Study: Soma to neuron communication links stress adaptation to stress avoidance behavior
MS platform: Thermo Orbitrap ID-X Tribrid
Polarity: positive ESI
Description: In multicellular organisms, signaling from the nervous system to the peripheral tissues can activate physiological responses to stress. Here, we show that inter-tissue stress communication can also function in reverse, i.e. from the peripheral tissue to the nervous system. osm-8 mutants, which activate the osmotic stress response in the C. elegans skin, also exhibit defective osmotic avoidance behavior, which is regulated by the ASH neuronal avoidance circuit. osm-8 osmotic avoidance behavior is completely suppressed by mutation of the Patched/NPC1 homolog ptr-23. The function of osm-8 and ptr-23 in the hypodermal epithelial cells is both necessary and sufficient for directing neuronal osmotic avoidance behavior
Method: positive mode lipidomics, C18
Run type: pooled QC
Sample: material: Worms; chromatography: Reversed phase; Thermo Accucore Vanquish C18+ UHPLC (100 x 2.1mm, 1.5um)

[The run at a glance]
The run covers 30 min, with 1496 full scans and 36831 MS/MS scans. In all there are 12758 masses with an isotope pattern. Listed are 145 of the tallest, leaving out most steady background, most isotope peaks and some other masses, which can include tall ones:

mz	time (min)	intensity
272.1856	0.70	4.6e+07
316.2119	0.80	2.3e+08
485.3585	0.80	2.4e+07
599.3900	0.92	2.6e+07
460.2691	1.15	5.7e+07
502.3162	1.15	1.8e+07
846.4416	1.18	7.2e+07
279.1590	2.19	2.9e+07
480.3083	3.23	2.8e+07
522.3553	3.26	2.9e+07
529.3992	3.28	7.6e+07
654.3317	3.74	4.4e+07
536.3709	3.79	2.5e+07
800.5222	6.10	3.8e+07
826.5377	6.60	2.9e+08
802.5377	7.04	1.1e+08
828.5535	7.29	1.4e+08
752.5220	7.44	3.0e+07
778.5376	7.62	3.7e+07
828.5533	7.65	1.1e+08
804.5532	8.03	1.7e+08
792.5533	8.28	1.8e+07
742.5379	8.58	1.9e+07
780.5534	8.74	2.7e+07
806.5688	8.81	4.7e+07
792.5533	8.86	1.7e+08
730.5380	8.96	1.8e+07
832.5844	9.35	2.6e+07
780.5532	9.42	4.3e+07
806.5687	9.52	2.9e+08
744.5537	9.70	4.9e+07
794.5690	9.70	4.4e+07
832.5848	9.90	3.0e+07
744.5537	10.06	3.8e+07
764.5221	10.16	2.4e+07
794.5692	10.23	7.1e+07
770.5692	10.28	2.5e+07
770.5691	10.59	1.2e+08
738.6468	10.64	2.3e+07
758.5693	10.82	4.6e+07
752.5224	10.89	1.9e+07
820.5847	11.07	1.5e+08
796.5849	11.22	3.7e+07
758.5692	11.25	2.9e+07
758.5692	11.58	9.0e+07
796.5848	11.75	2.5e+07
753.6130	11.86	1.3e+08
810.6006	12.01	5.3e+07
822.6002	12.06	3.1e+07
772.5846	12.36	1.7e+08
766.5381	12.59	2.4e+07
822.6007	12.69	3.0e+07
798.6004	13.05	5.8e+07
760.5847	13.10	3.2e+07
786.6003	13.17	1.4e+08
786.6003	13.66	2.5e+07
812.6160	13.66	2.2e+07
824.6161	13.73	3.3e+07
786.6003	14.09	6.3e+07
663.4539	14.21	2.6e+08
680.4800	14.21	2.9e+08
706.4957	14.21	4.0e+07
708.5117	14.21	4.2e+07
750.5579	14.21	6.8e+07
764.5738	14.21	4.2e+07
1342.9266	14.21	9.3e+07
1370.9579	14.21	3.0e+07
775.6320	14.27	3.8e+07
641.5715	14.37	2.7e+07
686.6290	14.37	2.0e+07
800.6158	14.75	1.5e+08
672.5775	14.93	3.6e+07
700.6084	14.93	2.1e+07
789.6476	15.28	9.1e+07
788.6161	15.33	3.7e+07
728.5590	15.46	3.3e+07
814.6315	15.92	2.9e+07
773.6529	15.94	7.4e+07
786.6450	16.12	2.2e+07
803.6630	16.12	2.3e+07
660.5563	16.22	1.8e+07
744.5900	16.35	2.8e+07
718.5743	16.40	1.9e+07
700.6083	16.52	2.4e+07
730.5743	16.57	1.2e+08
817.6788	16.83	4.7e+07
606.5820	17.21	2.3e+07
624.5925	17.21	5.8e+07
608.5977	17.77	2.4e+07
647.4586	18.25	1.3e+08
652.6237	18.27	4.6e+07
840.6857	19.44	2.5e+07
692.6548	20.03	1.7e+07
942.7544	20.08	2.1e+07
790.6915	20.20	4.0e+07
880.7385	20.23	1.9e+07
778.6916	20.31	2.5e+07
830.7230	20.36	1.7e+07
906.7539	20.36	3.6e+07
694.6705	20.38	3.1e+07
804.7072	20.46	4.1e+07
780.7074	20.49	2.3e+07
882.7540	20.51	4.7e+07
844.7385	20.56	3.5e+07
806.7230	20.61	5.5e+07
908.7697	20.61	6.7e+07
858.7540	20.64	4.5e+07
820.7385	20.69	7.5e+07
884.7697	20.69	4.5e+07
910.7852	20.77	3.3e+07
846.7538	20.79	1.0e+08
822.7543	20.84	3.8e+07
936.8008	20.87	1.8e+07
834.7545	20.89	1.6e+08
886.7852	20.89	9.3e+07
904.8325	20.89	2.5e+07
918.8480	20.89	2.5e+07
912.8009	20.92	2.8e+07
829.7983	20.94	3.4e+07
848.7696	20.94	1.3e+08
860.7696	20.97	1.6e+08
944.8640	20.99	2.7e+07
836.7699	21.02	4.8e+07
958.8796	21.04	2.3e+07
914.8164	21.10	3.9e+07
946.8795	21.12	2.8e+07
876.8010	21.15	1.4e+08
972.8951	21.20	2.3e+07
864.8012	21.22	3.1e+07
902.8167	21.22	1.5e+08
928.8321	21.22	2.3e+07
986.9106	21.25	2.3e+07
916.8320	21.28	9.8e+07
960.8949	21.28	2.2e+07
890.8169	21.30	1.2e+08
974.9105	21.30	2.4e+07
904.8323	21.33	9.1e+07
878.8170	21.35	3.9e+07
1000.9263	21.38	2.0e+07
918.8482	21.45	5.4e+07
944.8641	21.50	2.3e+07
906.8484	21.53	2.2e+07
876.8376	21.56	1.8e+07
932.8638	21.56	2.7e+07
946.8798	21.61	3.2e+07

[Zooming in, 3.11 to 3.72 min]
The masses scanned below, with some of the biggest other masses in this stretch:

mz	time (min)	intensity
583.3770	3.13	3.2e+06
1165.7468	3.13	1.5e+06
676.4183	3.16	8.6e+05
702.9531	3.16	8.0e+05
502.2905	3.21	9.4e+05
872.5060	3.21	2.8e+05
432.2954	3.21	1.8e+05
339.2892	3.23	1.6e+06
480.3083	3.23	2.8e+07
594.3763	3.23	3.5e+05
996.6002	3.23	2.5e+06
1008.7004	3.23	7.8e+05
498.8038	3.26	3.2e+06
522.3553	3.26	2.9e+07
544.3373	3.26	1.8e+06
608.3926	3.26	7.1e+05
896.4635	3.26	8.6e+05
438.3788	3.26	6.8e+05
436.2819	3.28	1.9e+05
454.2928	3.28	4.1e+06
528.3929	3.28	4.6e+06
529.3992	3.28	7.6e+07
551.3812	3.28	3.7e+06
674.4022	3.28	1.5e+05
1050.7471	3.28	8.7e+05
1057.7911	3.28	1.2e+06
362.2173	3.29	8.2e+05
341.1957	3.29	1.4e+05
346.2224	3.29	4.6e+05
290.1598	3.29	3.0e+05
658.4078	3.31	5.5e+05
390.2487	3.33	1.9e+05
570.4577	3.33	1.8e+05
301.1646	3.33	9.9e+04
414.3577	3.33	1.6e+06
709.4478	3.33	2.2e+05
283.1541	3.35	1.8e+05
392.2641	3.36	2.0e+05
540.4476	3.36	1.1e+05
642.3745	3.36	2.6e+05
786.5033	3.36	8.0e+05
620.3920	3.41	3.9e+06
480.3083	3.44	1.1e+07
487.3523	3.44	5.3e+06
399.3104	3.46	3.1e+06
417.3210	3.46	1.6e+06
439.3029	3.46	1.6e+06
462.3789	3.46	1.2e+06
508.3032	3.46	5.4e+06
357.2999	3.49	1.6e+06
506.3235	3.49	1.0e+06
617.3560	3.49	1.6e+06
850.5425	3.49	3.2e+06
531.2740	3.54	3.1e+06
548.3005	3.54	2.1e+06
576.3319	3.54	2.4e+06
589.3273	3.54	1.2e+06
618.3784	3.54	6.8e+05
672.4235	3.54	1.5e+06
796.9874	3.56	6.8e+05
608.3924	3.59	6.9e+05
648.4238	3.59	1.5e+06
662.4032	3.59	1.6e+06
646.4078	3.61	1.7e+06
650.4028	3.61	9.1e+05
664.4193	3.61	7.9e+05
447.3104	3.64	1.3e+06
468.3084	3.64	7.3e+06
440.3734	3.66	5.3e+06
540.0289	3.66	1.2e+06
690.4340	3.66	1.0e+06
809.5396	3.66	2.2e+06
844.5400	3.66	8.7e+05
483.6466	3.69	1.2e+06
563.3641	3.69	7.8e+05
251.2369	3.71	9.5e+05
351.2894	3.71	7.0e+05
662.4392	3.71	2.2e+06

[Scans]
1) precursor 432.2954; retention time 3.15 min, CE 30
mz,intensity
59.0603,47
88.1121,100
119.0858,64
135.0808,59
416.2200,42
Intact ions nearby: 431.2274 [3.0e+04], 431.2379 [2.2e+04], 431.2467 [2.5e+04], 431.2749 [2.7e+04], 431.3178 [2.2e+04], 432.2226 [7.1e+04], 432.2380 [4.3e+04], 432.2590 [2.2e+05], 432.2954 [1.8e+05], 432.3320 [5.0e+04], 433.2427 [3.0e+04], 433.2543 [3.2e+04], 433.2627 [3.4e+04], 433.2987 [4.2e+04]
Best ion formula, uncertain: C22H42NO7+. A better scan would help confirm this. Estimated probability 0.71. The spectrum may be mixed.
Fragment ions: 135.0808: C9H11O+ | 119.0858: C9H11+ | 88.1121: C5H14N+

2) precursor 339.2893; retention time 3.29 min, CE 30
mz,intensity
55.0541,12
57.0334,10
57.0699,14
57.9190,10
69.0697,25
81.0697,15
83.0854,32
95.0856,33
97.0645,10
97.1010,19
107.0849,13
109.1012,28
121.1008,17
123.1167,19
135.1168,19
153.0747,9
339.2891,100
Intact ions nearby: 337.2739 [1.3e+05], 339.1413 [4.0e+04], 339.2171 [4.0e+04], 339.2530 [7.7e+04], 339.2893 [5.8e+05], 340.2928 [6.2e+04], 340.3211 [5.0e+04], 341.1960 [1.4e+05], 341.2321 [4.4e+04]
Ion formula C21H39O3+; adduct and structure open. May be an in-source fragment. Estimated probability 1.00.
Fragment ions: 339.2891: C21H39O3+ precursor | 135.1168: C10H15+ | 123.1167: C9H15+ | 121.1008: C9H13+ | 109.1012: C8H13+ | 107.0849: C8H11+ | 97.1010: C7H13+ | 97.0645: C6H9O+ | 95.0856: C7H11+ | 83.0854: C6H11+ | 81.0697: C6H9+ | 69.0697: C5H9+ | 57.0699: C4H9+ | 57.0334: C3H5O+ | 55.0541: C4H7+

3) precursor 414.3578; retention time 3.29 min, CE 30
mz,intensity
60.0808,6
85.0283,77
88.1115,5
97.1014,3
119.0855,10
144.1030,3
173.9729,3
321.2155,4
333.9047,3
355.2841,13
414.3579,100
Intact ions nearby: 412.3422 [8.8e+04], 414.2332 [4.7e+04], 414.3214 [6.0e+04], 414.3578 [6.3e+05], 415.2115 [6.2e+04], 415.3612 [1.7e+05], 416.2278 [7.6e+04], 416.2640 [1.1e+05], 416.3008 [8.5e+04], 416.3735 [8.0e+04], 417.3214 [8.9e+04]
CAR 17:0, C24H47NO4, [M+H]+; acylcarnitine by its class-specific fragments.
Fragment ions: 414.3579: C24H48NO4+ precursor | 355.2841: C21H39O4+ (C3H9N lost) | 119.0855: C9H11+ | 97.1014: C7H13+ | 88.1115: C5H14N+ | 85.0283: C4H5O2+ | 60.0808: C3H10N+

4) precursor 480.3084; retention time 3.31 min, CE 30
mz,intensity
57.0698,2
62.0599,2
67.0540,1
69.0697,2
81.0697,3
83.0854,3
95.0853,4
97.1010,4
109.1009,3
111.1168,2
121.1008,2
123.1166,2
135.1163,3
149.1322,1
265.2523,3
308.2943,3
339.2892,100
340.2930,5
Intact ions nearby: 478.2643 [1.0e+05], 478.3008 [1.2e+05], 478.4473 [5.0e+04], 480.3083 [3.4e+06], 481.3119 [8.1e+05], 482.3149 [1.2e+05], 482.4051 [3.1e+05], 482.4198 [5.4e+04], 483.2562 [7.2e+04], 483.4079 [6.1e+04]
[M+H]+ of LPE 18:1, C23H46NO7P (rule-based lipid annotation).
Fragment ions: 339.2892: C21H39O3+ (C2H8NO4P lost) | 95.0853: C7H11+

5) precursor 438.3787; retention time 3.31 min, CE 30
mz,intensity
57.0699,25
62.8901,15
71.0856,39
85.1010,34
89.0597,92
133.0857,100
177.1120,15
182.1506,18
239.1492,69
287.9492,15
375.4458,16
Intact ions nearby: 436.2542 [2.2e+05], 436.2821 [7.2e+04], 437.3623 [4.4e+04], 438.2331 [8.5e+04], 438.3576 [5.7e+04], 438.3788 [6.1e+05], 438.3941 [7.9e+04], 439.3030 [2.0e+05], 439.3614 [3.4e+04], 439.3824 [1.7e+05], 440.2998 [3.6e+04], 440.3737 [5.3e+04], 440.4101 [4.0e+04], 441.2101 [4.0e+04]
Ion C23H52NO6+, likely [M+NH4]+ of C23H48O6; structure open. Estimated probability 0.95.
Fragment ions: 239.1492: C10H23O6+ (C13H29N lost) | 85.1010: C6H13+ | 71.0856: C5H11+ | 57.0699: C4H9+

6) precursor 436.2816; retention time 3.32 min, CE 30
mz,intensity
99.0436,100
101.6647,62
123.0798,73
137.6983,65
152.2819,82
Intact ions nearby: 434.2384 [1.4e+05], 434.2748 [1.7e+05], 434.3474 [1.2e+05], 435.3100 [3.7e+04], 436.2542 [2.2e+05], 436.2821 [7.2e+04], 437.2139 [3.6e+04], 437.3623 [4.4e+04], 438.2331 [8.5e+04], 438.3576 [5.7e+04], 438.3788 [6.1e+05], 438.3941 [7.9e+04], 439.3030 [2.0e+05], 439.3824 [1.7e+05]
Best ion formula, uncertain: C21H43NO6P+. This ion alone may not settle the call. Some main peaks are unassigned, so the spectrum may be mixed. The spectrum may be mixed.

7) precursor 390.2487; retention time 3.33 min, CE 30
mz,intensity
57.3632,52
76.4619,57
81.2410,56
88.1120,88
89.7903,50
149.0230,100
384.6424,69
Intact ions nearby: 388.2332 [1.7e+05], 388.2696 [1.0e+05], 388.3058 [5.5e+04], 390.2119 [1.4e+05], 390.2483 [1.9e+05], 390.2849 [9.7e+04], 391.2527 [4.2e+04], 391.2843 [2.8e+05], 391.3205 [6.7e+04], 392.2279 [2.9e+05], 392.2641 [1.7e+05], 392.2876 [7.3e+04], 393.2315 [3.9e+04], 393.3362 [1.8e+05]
Best ion formula, uncertain: C19H36NO7+. A better scan would help confirm this. Some main peaks are unassigned, so the spectrum may be mixed. The spectrum may be mixed.

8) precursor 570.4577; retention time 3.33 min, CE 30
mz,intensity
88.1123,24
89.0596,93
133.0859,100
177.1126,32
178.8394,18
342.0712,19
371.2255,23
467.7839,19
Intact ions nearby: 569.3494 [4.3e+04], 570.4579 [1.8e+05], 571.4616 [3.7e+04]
Ion formula C29H64NO9+; adduct and structure open. Estimated probability 0.97.
Fragment ions: 177.1126: C8H17O4+ | 133.0859: C6H13O3+ | 89.0596: C4H9O2+

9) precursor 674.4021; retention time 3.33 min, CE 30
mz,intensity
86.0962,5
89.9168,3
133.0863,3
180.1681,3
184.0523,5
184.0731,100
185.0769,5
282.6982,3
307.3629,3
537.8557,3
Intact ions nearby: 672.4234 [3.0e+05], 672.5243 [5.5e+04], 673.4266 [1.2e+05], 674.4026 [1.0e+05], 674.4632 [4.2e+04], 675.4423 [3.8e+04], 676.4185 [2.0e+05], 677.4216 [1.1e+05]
Likely the lipid PS 28:3 (C34H60NO10P, [M+H]+). Estimated probability 0.81.
Fragment ions: 184.0731: C5H15NO4P+ | 86.0962: C5H12N+

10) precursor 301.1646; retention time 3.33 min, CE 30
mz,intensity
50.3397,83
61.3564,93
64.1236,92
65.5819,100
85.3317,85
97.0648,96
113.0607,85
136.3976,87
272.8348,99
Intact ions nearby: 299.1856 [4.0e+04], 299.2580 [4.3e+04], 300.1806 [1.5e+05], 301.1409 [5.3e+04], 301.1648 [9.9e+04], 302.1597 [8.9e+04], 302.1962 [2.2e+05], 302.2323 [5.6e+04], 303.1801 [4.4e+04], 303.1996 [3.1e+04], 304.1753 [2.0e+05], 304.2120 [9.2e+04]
Ion formula C15H25O6+; adduct and structure open. This ion alone may not settle the call. Some main peaks are unassigned, so the spectrum may be mixed.

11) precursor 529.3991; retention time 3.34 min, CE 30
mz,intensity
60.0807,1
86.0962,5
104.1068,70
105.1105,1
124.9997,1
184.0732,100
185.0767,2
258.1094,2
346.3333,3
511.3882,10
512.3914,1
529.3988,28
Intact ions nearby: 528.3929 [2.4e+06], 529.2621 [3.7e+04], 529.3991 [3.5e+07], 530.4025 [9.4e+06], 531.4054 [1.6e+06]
Formula candidates: C32H53N2O4+, score 0.86; C25H58N2O7P+, score 0.09. Top candidate: [M+H]+ of C32H52N2O4. If C32H53N2O4+: assigned ions: 511.3882 C32H51N2O3+, 104.1068 C5H14NO+, 86.0962 C5H12N+.

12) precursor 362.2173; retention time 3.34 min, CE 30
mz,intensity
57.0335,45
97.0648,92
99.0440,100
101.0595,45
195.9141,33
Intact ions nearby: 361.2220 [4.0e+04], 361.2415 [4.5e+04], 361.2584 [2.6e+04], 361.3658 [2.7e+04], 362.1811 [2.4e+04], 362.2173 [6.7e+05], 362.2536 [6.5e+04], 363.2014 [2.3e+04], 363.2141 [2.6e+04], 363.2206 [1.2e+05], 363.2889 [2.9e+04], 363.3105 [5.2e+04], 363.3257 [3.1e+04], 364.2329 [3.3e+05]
Ion formula C17H32NO7+; adduct and structure open. Estimated probability 0.91.
Fragment ions: 101.0595: C5H9O2+ | 99.0440: C5H7O2+ | 97.0648: C6H9O+ | 57.0335: C3H5O+

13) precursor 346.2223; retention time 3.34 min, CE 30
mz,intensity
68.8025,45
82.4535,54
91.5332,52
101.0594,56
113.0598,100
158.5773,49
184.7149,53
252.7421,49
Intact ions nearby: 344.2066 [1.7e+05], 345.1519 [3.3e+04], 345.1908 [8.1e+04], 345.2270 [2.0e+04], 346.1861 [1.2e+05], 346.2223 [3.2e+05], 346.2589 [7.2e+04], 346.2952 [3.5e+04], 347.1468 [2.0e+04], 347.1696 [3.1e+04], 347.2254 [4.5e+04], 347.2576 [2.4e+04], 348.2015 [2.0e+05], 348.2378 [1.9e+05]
Best ion formula, uncertain: C17H32NO6+. Some main peaks are unassigned, so the spectrum may be mixed.

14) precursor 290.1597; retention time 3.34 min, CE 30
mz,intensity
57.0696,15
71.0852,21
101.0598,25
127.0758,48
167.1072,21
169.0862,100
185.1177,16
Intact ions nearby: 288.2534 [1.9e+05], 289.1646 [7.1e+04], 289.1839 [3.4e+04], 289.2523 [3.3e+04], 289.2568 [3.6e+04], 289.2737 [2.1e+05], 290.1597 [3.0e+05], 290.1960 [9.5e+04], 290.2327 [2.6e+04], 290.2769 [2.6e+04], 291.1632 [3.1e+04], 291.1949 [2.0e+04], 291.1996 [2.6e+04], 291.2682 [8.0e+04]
Ion C13H24NO6+, likely [M+NH4]+ of C13H20O6; structure open. Estimated probability 0.83.
Fragment ions: 185.1177: C10H17O3+ (C3H7NO3 lost) | 169.0862: C9H13O3+ (C4H11NO3 lost) | 167.1072: C10H15O2+ (C3H9NO4 lost) | 127.0758: C7H11O2+ (C6H13NO4 lost) | 101.0598: C5H9O2+ (C8H15NO4 lost) | 71.0852: C5H11+ | 57.0696: C4H9+

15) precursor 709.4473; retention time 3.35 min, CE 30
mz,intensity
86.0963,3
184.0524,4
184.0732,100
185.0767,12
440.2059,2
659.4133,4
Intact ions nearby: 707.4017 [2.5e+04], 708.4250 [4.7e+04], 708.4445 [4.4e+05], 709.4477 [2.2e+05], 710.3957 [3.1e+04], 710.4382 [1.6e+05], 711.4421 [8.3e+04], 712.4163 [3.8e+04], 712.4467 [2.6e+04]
Formula candidates: C38H67N2O6P2+, score 0.23.

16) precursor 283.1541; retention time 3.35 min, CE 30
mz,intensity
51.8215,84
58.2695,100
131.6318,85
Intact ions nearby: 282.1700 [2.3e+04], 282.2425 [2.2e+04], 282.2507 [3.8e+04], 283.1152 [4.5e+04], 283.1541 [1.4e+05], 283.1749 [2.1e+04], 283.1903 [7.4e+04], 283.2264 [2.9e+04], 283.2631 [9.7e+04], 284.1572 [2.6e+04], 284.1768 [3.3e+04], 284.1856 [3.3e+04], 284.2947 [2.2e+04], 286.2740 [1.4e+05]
Best ion formula, uncertain: C15H23O5+. A better scan would help confirm this. Some main peaks are unassigned, so the spectrum may be mixed. The spectrum may be mixed.

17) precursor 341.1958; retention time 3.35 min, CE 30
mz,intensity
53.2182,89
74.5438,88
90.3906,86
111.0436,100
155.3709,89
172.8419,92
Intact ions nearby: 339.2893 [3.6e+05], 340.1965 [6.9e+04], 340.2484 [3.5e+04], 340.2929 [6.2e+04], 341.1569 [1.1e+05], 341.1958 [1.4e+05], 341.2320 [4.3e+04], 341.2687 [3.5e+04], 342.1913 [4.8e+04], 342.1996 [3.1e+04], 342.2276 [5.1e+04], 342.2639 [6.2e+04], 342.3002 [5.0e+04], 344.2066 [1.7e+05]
Best ion formula, uncertain: C18H29O6+. This ion alone may not settle the call. Some main peaks are unassigned, so the spectrum may be mixed. The spectrum may be mixed.

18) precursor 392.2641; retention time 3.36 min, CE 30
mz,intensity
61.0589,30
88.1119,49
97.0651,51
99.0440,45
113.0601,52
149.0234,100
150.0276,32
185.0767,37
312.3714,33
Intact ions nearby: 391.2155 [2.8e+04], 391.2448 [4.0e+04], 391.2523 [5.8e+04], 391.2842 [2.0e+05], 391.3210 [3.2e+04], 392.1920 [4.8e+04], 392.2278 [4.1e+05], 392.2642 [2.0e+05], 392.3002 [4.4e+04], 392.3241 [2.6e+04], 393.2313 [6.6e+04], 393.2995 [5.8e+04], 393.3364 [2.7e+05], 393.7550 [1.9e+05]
Best ion formula, uncertain: C19H38NO7+. This ion alone may not settle the call. Estimated probability 0.66. The spectrum may be mixed.
Fragment ions: 149.0234: C8H5O3+ | 113.0601: C6H9O2+ | 99.0440: C5H7O2+ | 97.0651: C6H9O+ | 88.1119: C5H14N+

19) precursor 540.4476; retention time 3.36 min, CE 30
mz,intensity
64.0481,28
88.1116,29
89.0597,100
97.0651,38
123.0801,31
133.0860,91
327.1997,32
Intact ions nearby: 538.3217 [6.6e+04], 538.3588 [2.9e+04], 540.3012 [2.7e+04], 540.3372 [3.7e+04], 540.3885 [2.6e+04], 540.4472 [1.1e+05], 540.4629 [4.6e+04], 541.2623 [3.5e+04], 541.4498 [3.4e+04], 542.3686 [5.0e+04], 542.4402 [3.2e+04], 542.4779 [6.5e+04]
Ion formula C28H62NO8+; adduct and structure open. Estimated probability 0.98. Likely class: Organooxygen compounds.
Fragment ions: 123.0801: C8H11O+ | 97.0651: C6H9O+

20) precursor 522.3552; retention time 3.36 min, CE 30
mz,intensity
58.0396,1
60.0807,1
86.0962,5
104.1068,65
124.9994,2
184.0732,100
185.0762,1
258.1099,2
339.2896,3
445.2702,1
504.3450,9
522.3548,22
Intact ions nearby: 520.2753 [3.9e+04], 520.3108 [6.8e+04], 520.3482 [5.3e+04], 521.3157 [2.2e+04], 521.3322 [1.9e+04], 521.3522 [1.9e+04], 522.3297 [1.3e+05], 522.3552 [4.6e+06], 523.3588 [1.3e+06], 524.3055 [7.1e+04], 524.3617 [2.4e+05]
Fragments are those of a lysophosphatidylcholine. Mass fits LPC 18:1, C26H52NO7P, as [M+H]+.
Fragment ions: 522.3548: C26H53NO7P+ precursor | 504.3450: C26H51NO6P+ (H2O lost) | 184.0732: C5H15NO4P+ | 104.1068: C5H14NO+ | 86.0962: C5H12N+

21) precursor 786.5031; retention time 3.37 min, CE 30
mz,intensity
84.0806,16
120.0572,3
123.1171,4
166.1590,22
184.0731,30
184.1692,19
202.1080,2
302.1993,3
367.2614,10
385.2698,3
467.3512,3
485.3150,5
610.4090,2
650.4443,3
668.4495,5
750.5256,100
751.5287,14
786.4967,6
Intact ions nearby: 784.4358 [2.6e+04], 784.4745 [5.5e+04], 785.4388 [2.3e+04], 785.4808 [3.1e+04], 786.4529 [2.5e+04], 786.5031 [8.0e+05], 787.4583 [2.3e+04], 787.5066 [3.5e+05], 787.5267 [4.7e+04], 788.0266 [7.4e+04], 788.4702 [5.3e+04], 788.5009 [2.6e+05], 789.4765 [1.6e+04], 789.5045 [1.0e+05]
Losses from the precursor: HCl to 750.5256. Low-mass fragments fit 166.1590 C11H20N+, 84.0806 C5H10N+. Often a marker: 84.0806 (lysine or pipecolate immonium); isomers are possible.

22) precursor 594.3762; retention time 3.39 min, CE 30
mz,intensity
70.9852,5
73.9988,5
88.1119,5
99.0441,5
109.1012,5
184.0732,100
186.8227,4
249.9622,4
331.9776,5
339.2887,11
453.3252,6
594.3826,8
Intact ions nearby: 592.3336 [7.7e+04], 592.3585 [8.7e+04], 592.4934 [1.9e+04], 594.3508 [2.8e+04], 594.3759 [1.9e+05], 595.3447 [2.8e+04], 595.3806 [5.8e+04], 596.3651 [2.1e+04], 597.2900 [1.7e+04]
Ion formula C29H57NO9P+; adduct and structure open. Estimated probability 0.93.
Fragment ions: 594.3826: C29H57NO9P+ precursor | 339.2887: C21H39O3+ | 184.0732: C5H15NO4P+ | 109.1012: C8H13+ | 99.0441: C5H7O2+ | 88.1119: C5H14N+

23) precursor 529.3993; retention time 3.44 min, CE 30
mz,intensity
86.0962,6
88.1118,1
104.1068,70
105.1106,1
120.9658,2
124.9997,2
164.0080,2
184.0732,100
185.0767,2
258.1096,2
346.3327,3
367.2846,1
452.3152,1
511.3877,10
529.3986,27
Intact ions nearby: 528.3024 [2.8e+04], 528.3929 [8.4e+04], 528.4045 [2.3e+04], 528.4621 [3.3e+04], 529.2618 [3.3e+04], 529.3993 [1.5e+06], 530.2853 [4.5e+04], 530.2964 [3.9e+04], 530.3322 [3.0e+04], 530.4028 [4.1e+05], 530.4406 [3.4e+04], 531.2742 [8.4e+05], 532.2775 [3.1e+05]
Formula only (level 4): ion C32H53N2O4+; adduct uncertain.
Fragment ions: 529.3986: C32H53N2O4+ precursor | 511.3877: C32H51N2O3+ (H2O lost) | 104.1068: C5H14NO+ | 86.0962: C5H12N+

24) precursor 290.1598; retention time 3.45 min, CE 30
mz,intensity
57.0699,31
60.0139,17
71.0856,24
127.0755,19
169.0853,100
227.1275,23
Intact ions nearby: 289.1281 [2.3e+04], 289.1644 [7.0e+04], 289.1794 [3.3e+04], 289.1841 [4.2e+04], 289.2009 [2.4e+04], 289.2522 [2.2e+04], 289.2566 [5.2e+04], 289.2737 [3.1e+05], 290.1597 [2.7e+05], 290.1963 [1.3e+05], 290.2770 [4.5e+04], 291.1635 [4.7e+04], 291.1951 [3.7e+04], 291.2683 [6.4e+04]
Ion C13H24NO6+, likely [M+NH4]+ of C13H20O6; structure open. Estimated probability 0.91.
Fragment ions: 227.1275: C12H19O4+ (CH5NO2 lost) | 169.0853: C9H13O3+ (C4H11NO3 lost) | 127.0755: C7H11O2+ (C6H13NO4 lost) | 71.0856: C5H11+ | 57.0699: C4H9+

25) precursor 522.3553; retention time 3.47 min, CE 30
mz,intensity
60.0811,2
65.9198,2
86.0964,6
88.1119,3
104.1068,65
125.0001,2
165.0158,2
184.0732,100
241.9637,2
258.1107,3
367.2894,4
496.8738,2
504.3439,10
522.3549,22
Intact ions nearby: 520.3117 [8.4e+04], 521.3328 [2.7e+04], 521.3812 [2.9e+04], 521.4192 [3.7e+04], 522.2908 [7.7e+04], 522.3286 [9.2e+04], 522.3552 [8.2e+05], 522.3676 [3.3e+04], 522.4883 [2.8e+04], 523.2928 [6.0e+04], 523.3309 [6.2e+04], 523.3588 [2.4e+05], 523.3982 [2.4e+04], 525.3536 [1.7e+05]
Level 3: LPC 18:1 | C26H52NO7P | [M+H]+. Double-bond position and branching are not determined.
Fragment ions: 522.3549: C26H53NO7P+ precursor | 504.3439: C26H51NO6P+ (H2O lost) | 184.0732: C5H15NO4P+ | 104.1068: C5H14NO+ | 86.0964: C5H12N+

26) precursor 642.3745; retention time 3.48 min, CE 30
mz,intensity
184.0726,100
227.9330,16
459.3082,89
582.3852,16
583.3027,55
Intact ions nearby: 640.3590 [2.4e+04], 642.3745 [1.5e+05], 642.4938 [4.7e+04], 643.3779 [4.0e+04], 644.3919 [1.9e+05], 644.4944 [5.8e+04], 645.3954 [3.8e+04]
Best ion formula, uncertain: C31H58NNaO9P+. Estimated probability 0.61.

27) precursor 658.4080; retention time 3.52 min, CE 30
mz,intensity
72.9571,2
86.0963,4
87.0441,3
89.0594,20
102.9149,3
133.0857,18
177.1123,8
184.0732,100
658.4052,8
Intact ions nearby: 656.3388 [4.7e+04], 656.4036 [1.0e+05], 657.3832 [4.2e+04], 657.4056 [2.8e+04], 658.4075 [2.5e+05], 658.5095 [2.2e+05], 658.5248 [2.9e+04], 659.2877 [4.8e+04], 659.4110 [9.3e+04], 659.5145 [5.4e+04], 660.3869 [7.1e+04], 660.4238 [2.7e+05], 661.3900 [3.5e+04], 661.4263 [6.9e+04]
Tentatively the lipid PS O-28:4 (C34H60NO9P, [M+H]+). Estimated probability 0.57. The spectrum may be mixed.
Fragment ions: 658.4052: C34H61NO9P+ precursor | 184.0732: C5H15NO4P+ | 86.0963: C5H12N+

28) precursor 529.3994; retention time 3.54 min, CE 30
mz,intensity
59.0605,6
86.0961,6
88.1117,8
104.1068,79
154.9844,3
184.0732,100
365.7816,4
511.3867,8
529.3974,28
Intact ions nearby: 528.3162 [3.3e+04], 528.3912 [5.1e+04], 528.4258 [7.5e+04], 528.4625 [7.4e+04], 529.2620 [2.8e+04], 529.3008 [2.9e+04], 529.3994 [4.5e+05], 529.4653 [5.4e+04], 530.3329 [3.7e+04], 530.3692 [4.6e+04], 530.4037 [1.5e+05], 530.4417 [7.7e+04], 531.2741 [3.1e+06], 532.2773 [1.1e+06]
Formula candidates: C32H53N2O4+, score 0.87. If C32H53N2O4+: fragment formulas: 104.1068 C5H14NO+, 88.1117 C5H14N+, 86.0961 C5H12N+, 59.0605 C2H7N2+.

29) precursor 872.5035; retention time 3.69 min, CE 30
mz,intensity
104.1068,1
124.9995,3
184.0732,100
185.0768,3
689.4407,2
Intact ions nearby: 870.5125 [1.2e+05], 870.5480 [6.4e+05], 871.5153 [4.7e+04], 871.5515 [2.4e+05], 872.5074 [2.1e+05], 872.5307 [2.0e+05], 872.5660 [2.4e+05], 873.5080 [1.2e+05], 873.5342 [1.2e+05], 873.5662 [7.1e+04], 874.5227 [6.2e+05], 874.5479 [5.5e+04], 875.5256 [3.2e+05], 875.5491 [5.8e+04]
Best ion formula, uncertain: C46H76NNaO11P+. This ion alone may not settle the call. Estimated probability 0.80. The spectrum may be mixed.

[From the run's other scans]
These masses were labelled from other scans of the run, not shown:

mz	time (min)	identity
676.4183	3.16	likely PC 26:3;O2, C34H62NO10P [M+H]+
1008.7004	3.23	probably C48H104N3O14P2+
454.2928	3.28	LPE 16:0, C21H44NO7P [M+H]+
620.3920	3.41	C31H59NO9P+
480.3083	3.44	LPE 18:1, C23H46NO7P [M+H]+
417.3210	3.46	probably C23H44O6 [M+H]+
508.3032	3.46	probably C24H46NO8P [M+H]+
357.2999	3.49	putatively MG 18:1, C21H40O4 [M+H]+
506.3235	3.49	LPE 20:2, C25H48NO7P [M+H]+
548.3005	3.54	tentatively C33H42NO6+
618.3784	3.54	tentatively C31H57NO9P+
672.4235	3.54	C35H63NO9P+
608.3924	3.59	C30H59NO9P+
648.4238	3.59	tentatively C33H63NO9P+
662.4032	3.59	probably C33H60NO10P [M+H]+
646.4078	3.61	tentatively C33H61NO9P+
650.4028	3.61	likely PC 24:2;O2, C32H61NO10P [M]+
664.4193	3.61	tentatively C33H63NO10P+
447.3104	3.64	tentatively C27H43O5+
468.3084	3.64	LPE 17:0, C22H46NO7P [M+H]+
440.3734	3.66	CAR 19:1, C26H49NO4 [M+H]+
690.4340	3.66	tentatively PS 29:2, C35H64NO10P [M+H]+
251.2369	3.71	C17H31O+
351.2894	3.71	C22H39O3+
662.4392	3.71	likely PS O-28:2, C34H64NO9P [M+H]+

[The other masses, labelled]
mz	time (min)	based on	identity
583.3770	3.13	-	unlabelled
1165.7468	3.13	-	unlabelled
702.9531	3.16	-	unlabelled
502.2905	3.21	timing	probably [M+Na]+ of the molecule that gives 480.3083 (LPE 18:1)
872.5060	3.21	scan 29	tentatively C46H76NNaO11P+ (the spectrum may be mixed)
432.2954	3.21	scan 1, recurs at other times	tentatively C22H42NO7+ (the spectrum may be mixed) (perhaps background, or a peak's tail)
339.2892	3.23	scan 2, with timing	C21H39O3+, probably an in-source fragment of the molecule that gives 480.3083 (LPE 18:1)
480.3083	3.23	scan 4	LPE 18:1, C23H46NO7P [M+H]+
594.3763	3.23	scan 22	C29H57NO9P+
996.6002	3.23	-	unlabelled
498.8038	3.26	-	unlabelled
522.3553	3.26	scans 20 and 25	LPC 18:1, C26H52NO7P [M+H]+
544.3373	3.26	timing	probably [M+Na]+ of the molecule that gives 522.3553 (LPC 18:1)
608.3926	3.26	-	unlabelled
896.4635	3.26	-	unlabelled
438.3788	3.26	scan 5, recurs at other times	probably C23H48O6 [M+NH4]+ (perhaps background, or a peak's tail)
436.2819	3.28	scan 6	tentatively C21H43NO6P+ (the spectrum may be mixed)
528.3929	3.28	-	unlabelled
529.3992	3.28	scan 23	C32H53N2O4+, which with 551.3812 and 1057.7911 fits [M+H]+ of C32H52N2O4
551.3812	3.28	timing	probably [M+Na]+ of the molecule that gives 529.3992 (C32H52N2O4)
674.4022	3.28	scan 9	likely PS 28:3, C34H60NO10P [M+H]+
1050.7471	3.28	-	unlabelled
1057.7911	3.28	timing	probably [2M+H]+ of the molecule that gives 529.3992 (C32H52N2O4)
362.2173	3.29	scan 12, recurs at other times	C17H32NO7+ (perhaps background, or a peak's tail)
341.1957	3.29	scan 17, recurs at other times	tentatively C18H29O6+ (the spectrum may be mixed) (perhaps background, or a peak's tail)
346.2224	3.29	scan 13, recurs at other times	tentatively C17H32NO6+ (the spectrum may be mixed) (perhaps background, or a peak's tail)
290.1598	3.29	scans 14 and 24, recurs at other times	probably C13H20O6 [M+NH4]+ (perhaps background, or a peak's tail)
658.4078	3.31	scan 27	tentatively PS O-28:4, C34H60NO9P [M+H]+ (the spectrum may be mixed)
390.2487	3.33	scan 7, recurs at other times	tentatively C19H36NO7+ (the spectrum may be mixed) (perhaps background, or a peak's tail)
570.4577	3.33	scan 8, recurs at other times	C29H64NO9+ (perhaps background, or a peak's tail)
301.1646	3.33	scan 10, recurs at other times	probably C15H25O6+ (the spectrum may be mixed) (perhaps background, or a peak's tail)
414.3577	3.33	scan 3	CAR 17:0, C24H47NO4 [M+H]+
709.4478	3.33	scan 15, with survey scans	probably an isotope peak of 708.4445
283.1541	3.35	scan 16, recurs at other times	tentatively C15H23O5+ (the spectrum may be mixed) (perhaps background, or a peak's tail)
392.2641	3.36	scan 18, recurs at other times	tentatively C19H38NO7+ (the spectrum may be mixed) (perhaps background, or a peak's tail)
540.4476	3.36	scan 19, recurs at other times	C28H62NO8+ (perhaps background, or a peak's tail)
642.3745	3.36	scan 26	tentatively C31H58NNaO9P+
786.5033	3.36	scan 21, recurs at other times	unlabelled (perhaps background, or a peak's tail)
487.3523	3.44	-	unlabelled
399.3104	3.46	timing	probably [M+H-H2O]+ of the molecule that gives 417.3210 (C23H44O6)
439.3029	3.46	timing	probably [M+Na]+ of the molecule that gives 417.3210 (C23H44O6)
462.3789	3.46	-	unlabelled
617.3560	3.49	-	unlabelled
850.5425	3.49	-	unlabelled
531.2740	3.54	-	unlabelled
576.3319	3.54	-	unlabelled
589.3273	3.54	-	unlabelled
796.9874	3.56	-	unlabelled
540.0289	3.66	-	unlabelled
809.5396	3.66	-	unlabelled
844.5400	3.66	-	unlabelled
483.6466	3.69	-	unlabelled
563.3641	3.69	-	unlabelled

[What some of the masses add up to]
- At 3.23 min, 3 masses probably come from one molecule, LPE 18:1 (C23H46NO7P): 480.3083 [M+H]+, 502.2905 [M+Na]+ and 339.2892 fragment.
- At 3.26 min, 2 masses probably come from one molecule, LPC 18:1 (C26H52NO7P): 522.3553 [M+H]+ and 544.3373 [M+Na]+.
- At 3.28 min, 3 masses probably come from one molecule, C32H52N2O4: 529.3992 [M+H]+, 551.3812 [M+Na]+ and 1057.7911 [2M+H]+.
- At 3.46 min, 3 masses probably come from one molecule, C23H44O6: 417.3210 [M+H]+, 439.3029 [M+Na]+ and 399.3104 [M+H-H2O]+.